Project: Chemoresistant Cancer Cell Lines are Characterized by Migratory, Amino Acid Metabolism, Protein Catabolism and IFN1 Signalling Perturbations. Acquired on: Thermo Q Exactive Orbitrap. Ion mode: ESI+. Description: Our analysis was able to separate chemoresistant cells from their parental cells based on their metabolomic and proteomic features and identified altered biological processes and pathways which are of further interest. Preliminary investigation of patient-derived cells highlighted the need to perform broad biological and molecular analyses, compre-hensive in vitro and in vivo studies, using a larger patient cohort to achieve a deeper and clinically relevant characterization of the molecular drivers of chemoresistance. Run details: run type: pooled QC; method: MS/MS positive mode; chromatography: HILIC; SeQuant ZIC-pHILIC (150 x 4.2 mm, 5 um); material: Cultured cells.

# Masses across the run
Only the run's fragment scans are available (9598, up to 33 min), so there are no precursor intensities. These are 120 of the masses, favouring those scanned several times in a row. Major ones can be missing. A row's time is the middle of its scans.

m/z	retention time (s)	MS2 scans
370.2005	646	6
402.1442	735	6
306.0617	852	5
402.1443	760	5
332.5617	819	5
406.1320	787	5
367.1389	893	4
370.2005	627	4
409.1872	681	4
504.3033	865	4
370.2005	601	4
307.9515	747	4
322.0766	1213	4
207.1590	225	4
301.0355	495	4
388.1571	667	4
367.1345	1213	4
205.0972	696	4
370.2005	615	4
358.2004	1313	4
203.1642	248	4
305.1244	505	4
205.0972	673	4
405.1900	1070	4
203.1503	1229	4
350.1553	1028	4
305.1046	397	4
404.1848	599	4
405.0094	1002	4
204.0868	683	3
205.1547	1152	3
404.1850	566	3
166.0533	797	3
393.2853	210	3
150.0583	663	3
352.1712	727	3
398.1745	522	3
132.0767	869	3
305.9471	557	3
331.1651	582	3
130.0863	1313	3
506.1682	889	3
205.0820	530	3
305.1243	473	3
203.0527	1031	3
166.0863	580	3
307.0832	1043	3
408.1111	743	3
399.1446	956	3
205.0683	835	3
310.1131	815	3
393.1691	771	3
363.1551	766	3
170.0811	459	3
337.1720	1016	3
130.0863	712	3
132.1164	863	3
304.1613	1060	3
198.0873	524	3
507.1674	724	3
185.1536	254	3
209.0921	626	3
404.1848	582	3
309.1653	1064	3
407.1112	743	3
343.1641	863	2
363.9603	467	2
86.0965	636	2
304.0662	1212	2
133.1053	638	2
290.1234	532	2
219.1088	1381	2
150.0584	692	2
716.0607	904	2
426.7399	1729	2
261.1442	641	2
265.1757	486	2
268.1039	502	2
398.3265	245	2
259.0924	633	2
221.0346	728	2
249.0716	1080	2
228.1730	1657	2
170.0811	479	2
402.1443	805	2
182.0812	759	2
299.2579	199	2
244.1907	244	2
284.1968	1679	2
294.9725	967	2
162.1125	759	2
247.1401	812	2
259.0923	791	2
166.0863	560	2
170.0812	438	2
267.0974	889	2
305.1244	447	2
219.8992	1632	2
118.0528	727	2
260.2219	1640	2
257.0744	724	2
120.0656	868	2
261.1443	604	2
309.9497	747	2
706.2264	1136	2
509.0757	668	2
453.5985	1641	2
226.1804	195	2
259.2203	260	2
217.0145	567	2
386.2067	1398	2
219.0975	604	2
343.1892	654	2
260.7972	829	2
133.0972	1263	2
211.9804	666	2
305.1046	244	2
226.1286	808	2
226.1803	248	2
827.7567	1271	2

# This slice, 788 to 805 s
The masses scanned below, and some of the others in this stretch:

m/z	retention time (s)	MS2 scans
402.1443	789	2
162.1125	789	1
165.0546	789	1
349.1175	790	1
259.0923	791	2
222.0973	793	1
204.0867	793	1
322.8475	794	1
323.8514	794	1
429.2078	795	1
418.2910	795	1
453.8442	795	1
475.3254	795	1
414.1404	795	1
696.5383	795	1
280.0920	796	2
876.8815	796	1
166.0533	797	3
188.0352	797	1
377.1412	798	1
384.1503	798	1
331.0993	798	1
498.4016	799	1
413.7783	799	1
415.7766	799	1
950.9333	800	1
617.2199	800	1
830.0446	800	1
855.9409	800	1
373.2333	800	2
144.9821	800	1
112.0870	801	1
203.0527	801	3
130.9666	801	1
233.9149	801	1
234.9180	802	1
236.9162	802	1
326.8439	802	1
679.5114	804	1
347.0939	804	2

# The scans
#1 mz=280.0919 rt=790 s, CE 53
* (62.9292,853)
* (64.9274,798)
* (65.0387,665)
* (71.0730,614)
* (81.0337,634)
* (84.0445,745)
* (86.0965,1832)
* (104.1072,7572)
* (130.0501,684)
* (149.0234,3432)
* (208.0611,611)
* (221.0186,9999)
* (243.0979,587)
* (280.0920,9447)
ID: [M+Na]+ of C8H20NO6P, probably Glycero-3-phosphocholine, C[N+](C)(C)CCOP(=O)([O-])OCC(O)CO. Likely class: Glycerophospholipids.
Peak formulas, by exact mass: 65.0387: C5H5+; 81.0337: C5H5O+; 84.0445: C4H6NO+; 86.0965: C5H12N+; 104.1072: C5H14NO+ choline; 130.0501: C5H8NO3+; 221.0186: C5H11NaO6P+ from *CCOP(=O)([O-])OCC(O)CO; 280.0920: precursor
Structure candidates for C8H20NO6P [M+Na]+, most likely first: Glycero-3-phosphocholine, C[N+](C)(C)CCOP(=O)([O-])OCC(O)CO: 0.86; beta-glycerylphosphocholine, C[N+](C)(C)CCOP(=O)([O-])OC(CO)CO: 0.04; not listed: 0.10

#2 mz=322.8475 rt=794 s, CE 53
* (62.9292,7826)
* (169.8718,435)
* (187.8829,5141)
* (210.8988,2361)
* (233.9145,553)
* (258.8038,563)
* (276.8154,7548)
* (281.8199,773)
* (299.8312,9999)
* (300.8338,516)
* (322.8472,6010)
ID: Reads as inorganic or metal-containing ion.

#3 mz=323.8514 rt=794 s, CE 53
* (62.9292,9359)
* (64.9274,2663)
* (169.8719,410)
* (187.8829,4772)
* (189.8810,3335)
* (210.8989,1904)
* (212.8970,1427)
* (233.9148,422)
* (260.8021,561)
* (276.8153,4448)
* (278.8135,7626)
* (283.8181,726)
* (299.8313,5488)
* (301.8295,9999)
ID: Reads as inorganic or metal-containing ion.

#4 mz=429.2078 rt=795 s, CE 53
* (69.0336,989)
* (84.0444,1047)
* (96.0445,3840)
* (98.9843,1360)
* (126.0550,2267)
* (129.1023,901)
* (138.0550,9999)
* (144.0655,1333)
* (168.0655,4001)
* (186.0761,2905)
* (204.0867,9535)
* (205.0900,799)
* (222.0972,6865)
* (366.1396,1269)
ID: Ion C16H33N2O11+, likely [M+NH4]+ of C16H29NO11; structure open.
Peak formulas, by exact mass: 69.0336: C4H5O+; 84.0444: C4H6NO+; 96.0445: C5H6NO+; 126.0550: C6H8NO2+; 129.1023: C6H13N2O+; 138.0550: C7H8NO2+; 144.0655: C6H10NO3+; 168.0655: C8H10NO3+; 186.0761: C8H12NO4+; 204.0867: C8H14NO5+; 222.0972: C8H16NO6+; 366.1396: C14H24NO10+

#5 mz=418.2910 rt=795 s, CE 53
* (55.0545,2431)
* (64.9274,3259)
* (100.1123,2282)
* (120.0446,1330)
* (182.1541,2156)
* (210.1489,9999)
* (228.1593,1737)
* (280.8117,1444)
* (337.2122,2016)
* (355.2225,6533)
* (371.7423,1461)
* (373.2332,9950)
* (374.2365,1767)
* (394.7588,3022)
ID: Neutral losses: C2H7N to 373.2332. By mass alone: 100.1123 C6H14N+, 55.0545 C4H7+. Formula candidates: C20H40N3O6+, score 0.42. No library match.

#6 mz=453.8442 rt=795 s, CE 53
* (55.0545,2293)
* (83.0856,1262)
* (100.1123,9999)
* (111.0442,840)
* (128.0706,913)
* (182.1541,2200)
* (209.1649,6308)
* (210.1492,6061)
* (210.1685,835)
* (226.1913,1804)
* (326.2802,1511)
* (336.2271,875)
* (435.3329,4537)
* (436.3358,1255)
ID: By mass alone: 128.0706 C6H10NO2+, 111.0442 C6H7O2+, 100.1123 C6H14N+, 83.0856 C6H11+, 55.0545 C4H7+. Formula: undetermined. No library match. The spectrum may be mixed.

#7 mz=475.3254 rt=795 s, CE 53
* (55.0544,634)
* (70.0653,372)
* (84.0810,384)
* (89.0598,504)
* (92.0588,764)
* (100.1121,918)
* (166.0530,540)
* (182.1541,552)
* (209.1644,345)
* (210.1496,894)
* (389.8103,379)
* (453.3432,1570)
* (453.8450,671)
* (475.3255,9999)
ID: By mass alone: 100.1121 C6H14N+, 89.0598 C4H9O2+, 84.0810 C5H10N+, 70.0653 C4H8N+, 55.0544 C4H7+. Formula: undetermined. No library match.

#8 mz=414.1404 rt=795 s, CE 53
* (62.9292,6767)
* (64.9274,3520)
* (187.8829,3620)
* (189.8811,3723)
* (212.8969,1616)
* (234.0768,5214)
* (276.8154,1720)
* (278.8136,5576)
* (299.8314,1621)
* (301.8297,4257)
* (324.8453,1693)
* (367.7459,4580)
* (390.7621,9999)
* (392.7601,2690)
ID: Neutral losses: C6H12O6 to 234.0768. Formula: undetermined. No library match. The spectrum may be mixed.

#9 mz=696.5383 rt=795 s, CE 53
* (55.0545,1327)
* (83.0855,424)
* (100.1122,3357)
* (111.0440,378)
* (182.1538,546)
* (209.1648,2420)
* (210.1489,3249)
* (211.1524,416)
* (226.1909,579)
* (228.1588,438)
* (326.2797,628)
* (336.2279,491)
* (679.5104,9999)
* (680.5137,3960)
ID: [M+NH4]+ of C36H66N6O6; a weak lead is O=C1CCCCC(=O)NCCCCCCNC(=O)CCCCC(=O)NCCCCCCNC(=O)CCCCC(=O)NCCCCCCN1 or something close to it.
Peak formulas, by exact mass: 55.0545: C4H7+; 83.0855: C6H11+; 100.1122: C6H14N+; 182.1538: C11H20NO+; 209.1648: C12H21N2O+; 210.1489: C12H20NO2+; 226.1909: C12H24N3O+; 228.1588: C12H22NO3+; 326.2797: C18H36N3O2+; 336.2279: C18H30N3O3+; 679.5104: C36H67N6O6+ (NH3 lost)
Structure candidates for C36H66N6O6 [M+NH4]+, most likely first: O=C1CCCCC(=O)NCCCCCCNC(=O)CCCCC(=O)NCCCCCCNC(=O)CCCCC(=O)NCCCCCCN1: 0.36; not listed: 0.64

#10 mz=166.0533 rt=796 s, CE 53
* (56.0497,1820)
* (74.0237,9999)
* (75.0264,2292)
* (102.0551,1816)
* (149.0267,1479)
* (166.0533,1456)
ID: Methionine sulfoxide, C5H11NO3S, [M+H]+, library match (level 2). SMILES CS(=O)CCC(N)C(=O)O. Compound class: Carboxylic acids and derivatives.
Peak formulas, by exact mass: 56.0497: C3H6N+; 74.0237: C2H4NO2+ (C3H8OS lost); 102.0551: C4H8NO2+ from *CCC(N)C(=O)O; 149.0267: C5H9O3S+ (NH3 lost); 166.0533: precursor

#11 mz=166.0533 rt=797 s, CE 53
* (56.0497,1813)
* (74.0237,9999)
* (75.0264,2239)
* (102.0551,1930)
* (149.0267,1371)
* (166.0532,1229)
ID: Putatively Methionine sulfoxide (C5H11NO3S, [M+H]+): CS(=O)CCC(N)C(=O)O. Compound class: Carboxylic acids and derivatives.
Peak formulas, by exact mass: 56.0497: C3H6N+; 74.0237: C2H4NO2+ (C3H8OS lost); 102.0551: C4H8NO2+ from *CCC(N)C(=O)O; 149.0267: C5H9O3S+ (NH3 lost); 166.0532: precursor

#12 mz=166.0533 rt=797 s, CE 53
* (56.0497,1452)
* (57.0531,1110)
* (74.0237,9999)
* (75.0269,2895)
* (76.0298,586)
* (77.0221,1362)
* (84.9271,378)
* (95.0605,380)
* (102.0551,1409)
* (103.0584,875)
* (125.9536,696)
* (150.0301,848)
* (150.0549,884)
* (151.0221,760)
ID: [M+H]+ of C5H11NO3S; best candidate, uncertain: Methionine sulfoxide, C[S+]([O-])CCC(N)C(=O)O. Likely class: Carboxylic acids and derivatives.
Peak formulas, by exact mass: 56.0497: C3H6N+; 74.0237: C2H4NO2+ (C3H8OS lost); 102.0551: C4H8NO2+ (CH4OS lost)
Structure candidates for C5H11NO3S [M+H]+, most likely first: Methionine sulfoxide, C[S+]([O-])CCC(N)C(=O)O: 0.69; not listed: 0.31

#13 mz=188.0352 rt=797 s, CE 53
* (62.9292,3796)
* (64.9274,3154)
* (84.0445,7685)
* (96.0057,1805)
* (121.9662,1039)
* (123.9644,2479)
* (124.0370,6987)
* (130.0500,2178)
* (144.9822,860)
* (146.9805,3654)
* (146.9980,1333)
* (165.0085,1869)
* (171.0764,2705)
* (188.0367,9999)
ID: Elutes with scan 10, and together they fit one molecule, C5H11NO3S, as [M+H]+ there and [M+Na]+ here. [M+Na]+ of C5H11NO3S; a weak lead is Methionine sulfoxide, C[S+]([O-])CCC(N)C(=O)O or something close to it.

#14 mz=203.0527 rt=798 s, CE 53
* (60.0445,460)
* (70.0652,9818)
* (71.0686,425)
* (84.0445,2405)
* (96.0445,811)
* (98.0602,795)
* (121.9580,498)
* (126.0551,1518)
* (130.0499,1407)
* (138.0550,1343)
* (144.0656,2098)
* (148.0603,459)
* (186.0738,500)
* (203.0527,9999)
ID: By mass alone: 138.0550 C7H8NO2+, 130.0499 C5H8NO3+, 126.0551 C6H8NO2+, 98.0602 C5H8NO+, 96.0445 C5H6NO+, 84.0445 C4H6NO+. Formula: undetermined. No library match.

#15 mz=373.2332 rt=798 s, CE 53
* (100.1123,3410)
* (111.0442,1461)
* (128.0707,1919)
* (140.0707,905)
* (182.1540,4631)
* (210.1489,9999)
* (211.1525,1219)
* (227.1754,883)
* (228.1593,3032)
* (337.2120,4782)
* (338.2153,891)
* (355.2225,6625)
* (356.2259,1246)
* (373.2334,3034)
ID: Ion formula C18H33N2O6+; adduct and structure open.
Peak formulas, by exact mass: 100.1123: C6H14N+; 111.0442: C6H7O2+; 128.0707: C6H10NO2+; 140.0707: C7H10NO2+; 182.1540: C11H20NO+; 210.1489: C12H20NO2+; 227.1754: C12H23N2O2+; 228.1593: C12H22NO3+; 337.2120: C18H29N2O4+ (2 H2O lost); 355.2225: C18H31N2O5+ (H2O lost); 373.2334: precursor

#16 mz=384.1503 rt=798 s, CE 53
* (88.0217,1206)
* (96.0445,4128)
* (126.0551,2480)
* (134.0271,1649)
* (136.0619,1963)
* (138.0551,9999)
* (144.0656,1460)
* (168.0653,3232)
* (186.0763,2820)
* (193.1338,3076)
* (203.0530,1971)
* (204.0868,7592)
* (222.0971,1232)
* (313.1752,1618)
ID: Gal.beta.1-4GlcNAc, CC(=O)NC1C(O)OC(CO)C(OC2OC(CO)C(O)C(O)C2O)C1O or a close isomer (C14H25NO11, [M+H]+). Likely class: Organooxygen compounds.
Peak formulas, by exact mass: 96.0445: C5H6NO+; 126.0551: C6H8NO2+; 138.0551: C7H8NO2+; 144.0656: C6H10NO3+; 168.0653: C8H10NO3+; 186.0763: C8H12NO4+; 204.0868: C8H14NO5+; 222.0971: C8H16NO6+
Structure candidates for C14H25NO11 [M+H]+, most likely first: Gal.beta.1-4GlcNAc, CC(=O)NC1C(O)OC(CO)C(OC2OC(CO)C(O)C(O)C2O)C1O: 0.26; Glycan Lacto-N-biose, CC(=O)NC1C(O)OC(CO)C(O)C1OC1OC(CO)C(O)C(O)C1O: 0.14; beta-Galp-(1->6)-GlcNAcp, CC(=O)NC1C(O)OC(COC2OC(CO)C(O)C(O)C2O)C(O)C1O: 0.07; beta-GalpNAc-(1->2)-Galp, CC(=O)NC1C(OC2C(O)OC(CO)C(O)C2O)OC(CO)C(O)C1O: 0.03; not listed: 0.50

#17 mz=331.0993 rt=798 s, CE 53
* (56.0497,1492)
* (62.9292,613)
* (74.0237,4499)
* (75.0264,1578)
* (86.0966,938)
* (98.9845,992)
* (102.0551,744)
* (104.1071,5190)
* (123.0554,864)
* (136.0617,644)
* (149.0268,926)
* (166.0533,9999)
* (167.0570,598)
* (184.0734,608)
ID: Comes out with scan 10, and together they fit one molecule, C5H11NO3S, as [M+H]+ there and [2M+H]+ here. That would make the ion C10H23N2O6S2+.
Peak formulas, by exact mass: 56.0497: C3H6N+; 74.0237: C2H4NO2+; 86.0966: C5H12N+; 102.0551: C4H8NO2+; 104.1071: C5H14NO+; 123.0554: C6H7N2O+; 149.0268: C5H9O3S+; 166.0533: C5H12NO3S+

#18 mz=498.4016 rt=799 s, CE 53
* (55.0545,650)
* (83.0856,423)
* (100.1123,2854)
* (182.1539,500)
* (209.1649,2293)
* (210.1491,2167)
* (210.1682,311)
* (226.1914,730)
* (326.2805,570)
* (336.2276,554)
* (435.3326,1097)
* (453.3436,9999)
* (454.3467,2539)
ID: Neutral losses: C2H7N to 453.3436. By mass alone: 100.1123 C6H14N+, 55.0545 C4H7+. Formula: undetermined. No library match.

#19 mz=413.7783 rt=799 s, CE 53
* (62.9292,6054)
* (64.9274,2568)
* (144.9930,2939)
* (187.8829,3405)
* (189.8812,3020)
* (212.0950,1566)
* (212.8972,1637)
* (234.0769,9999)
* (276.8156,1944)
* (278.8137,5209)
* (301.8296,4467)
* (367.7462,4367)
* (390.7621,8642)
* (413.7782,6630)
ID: Reads as inorganic or metal-containing ion.

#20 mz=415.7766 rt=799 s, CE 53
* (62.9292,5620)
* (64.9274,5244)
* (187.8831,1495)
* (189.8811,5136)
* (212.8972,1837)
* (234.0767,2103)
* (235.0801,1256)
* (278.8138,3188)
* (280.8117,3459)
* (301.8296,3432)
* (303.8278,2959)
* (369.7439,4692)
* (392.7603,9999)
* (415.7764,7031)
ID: Reads as inorganic or metal-containing ion.

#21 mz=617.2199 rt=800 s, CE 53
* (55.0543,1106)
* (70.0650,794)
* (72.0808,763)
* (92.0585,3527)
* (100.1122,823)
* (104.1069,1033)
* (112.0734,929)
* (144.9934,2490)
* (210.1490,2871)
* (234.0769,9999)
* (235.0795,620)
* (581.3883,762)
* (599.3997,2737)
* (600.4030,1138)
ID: By mass alone: 104.1069 C5H14NO+, 100.1122 C6H14N+, 72.0808 C4H10N+, 70.0650 C4H8N+, 55.0543 C4H7+. Formula: undetermined. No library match.

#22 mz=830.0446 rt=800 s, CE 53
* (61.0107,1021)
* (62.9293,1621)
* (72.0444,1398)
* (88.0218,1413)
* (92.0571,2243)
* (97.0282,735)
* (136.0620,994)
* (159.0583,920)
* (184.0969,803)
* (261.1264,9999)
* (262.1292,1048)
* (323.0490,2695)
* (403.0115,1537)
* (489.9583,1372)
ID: By mass alone: 136.0620 C5H6N5+, 97.0282 C5H5O2+, 72.0444 C3H6NO+. Formula: undetermined. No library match.

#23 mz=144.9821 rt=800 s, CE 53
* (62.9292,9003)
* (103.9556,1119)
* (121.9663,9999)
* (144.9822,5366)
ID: Reads as inorganic or metal-containing ion.

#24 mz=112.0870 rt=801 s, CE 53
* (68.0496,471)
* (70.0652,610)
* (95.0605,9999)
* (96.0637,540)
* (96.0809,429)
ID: Ion formula C5H10N3+; adduct and structure open.
Peak formulas, by exact mass: 68.0496: C4H6N+ (CH4N2 lost); 70.0652: C4H8N+ (CH2N2 lost); 95.0605: C5H7N2+ (NH3 lost)

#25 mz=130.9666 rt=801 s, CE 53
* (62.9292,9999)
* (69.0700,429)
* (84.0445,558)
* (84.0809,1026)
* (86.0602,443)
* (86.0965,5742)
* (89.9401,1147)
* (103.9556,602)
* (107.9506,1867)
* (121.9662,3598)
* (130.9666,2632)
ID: Probably not a sample metabolite as such: copper adduct ion, CuC3H4N2+.

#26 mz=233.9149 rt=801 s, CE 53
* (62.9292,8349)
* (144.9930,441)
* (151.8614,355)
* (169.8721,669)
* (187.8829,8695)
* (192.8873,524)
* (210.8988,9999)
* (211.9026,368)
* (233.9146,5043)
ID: Reads as inorganic or metal-containing ion.

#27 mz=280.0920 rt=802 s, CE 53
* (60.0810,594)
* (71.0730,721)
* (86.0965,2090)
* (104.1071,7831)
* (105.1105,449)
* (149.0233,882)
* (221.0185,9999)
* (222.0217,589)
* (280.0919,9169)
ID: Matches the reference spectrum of Glycero-3-phosphocholine. Formula C8H20NO6P, ion [M+Na]+, structure C[N+](C)(C)CCOP(=O)([O-])OCC(O)CO. Compound class: Glycerophospholipids.
Peak formulas, by exact mass: 60.0810: C3H10N+ protonated trimethylamine; 86.0965: C5H12N+; 104.1071: C5H14NO+ choline; 221.0185: C5H11NaO6P+ from *CCOP(=O)([O-])OCC(O)CO; 280.0919: precursor

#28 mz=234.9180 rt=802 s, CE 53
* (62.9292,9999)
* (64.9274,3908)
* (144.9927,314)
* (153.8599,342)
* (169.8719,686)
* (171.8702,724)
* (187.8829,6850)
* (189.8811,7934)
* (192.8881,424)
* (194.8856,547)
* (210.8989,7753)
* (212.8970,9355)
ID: Reads as inorganic or metal-containing ion.

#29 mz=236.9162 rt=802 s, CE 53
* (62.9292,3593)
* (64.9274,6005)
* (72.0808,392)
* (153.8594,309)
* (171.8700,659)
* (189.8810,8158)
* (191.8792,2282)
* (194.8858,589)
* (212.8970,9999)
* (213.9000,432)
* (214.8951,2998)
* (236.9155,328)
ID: Reads as inorganic or metal-containing ion.

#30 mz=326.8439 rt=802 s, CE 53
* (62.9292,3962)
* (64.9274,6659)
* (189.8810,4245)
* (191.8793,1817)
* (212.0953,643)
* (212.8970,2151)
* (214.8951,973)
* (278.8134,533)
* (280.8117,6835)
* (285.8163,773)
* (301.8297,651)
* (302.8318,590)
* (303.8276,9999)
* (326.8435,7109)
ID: Reads as inorganic or metal-containing ion.

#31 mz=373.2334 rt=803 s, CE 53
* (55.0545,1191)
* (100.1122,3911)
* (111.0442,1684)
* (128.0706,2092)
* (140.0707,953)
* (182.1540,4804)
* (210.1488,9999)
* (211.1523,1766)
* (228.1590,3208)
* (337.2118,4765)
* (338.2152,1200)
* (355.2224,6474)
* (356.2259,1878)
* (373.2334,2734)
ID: Ion formula C18H33N2O6+; adduct and structure open.
Peak formulas, by exact mass: 55.0545: C4H7+; 100.1122: C6H14N+; 111.0442: C6H7O2+; 128.0706: C6H10NO2+; 140.0707: C7H10NO2+; 182.1540: C11H20NO+; 210.1488: C12H20NO2+; 228.1590: C12H22NO3+; 337.2118: C18H29N2O4+ (2 H2O lost); 355.2224: C18H31N2O5+ (H2O lost); 373.2334: precursor

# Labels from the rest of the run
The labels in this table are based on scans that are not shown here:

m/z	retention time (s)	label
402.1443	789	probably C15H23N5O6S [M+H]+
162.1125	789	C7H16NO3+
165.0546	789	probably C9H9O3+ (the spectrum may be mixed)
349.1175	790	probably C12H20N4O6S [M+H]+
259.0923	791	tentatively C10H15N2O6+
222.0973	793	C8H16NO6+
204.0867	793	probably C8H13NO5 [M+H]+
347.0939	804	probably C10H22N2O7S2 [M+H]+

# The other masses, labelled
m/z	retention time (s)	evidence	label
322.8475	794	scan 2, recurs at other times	probably an inorganic or metal-containing ion (perhaps background, or a peak's tail)
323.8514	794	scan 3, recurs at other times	probably an inorganic or metal-containing ion (perhaps background, or a peak's tail)
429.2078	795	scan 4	probably C16H29NO11 [M+NH4]+
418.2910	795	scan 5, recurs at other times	no label (perhaps background, or a peak's tail)
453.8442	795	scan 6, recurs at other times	no label (perhaps background, or a peak's tail)
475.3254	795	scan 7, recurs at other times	no label (perhaps background, or a peak's tail)
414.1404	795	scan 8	no label
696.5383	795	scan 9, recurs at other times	tentatively O=C1CCCCC(=O)NCCCCCCNC(=O)CCCCC(=O)NCCCCCCNC(=O)CCCCC(=O)NCCCCCCN1 or an isomer, C36H66N6O6 [M+NH4]+, usually a lab contaminant (perhaps background, or a peak's tail)
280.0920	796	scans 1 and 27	likely Glycero-3-phosphocholine, C8H20NO6P [M+Na]+
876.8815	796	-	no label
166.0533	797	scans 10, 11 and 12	putatively Methionine sulfoxide, C5H11NO3S [M+H]+
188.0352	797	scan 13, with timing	probably [M+Na]+ of the molecule that gives 166.0533 (putatively Methionine sulfoxide)
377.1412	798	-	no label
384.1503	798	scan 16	Gal.beta.1-4GlcNAc or an isomer, C14H25NO11 [M+H]+
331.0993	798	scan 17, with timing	probably [2M+H]+ of the molecule that gives 166.0533 (putatively Methionine sulfoxide)
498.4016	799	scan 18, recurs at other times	no label (perhaps background, or a peak's tail)
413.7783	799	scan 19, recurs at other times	probably an inorganic or metal-containing ion (perhaps background, or a peak's tail)
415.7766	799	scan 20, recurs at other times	probably an inorganic or metal-containing ion (perhaps background, or a peak's tail)
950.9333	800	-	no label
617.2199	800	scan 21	no label
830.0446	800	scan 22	no label
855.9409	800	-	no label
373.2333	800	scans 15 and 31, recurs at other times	C18H33N2O6+ (perhaps background, or a peak's tail)
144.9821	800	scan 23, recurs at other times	probably an inorganic or metal-containing ion (perhaps background, or a peak's tail)
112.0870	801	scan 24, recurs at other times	C5H10N3+ (perhaps background, or a peak's tail)
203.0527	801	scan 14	no label
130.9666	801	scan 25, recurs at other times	probably a copper adduct ion (perhaps background, or a peak's tail)
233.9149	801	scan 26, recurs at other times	probably an inorganic or metal-containing ion (perhaps background, or a peak's tail)
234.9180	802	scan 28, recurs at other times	probably an inorganic or metal-containing ion (perhaps background, or a peak's tail)
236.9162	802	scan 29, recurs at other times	probably an inorganic or metal-containing ion (perhaps background, or a peak's tail)
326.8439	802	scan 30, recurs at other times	probably an inorganic or metal-containing ion (perhaps background, or a peak's tail)
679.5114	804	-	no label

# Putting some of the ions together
- At 797 s, 3 masses probably come from one molecule, putatively Methionine sulfoxide (C5H11NO3S): 166.0533 [M+H]+, 188.0352 [M+Na]+ and 331.0993 [2M+H]+.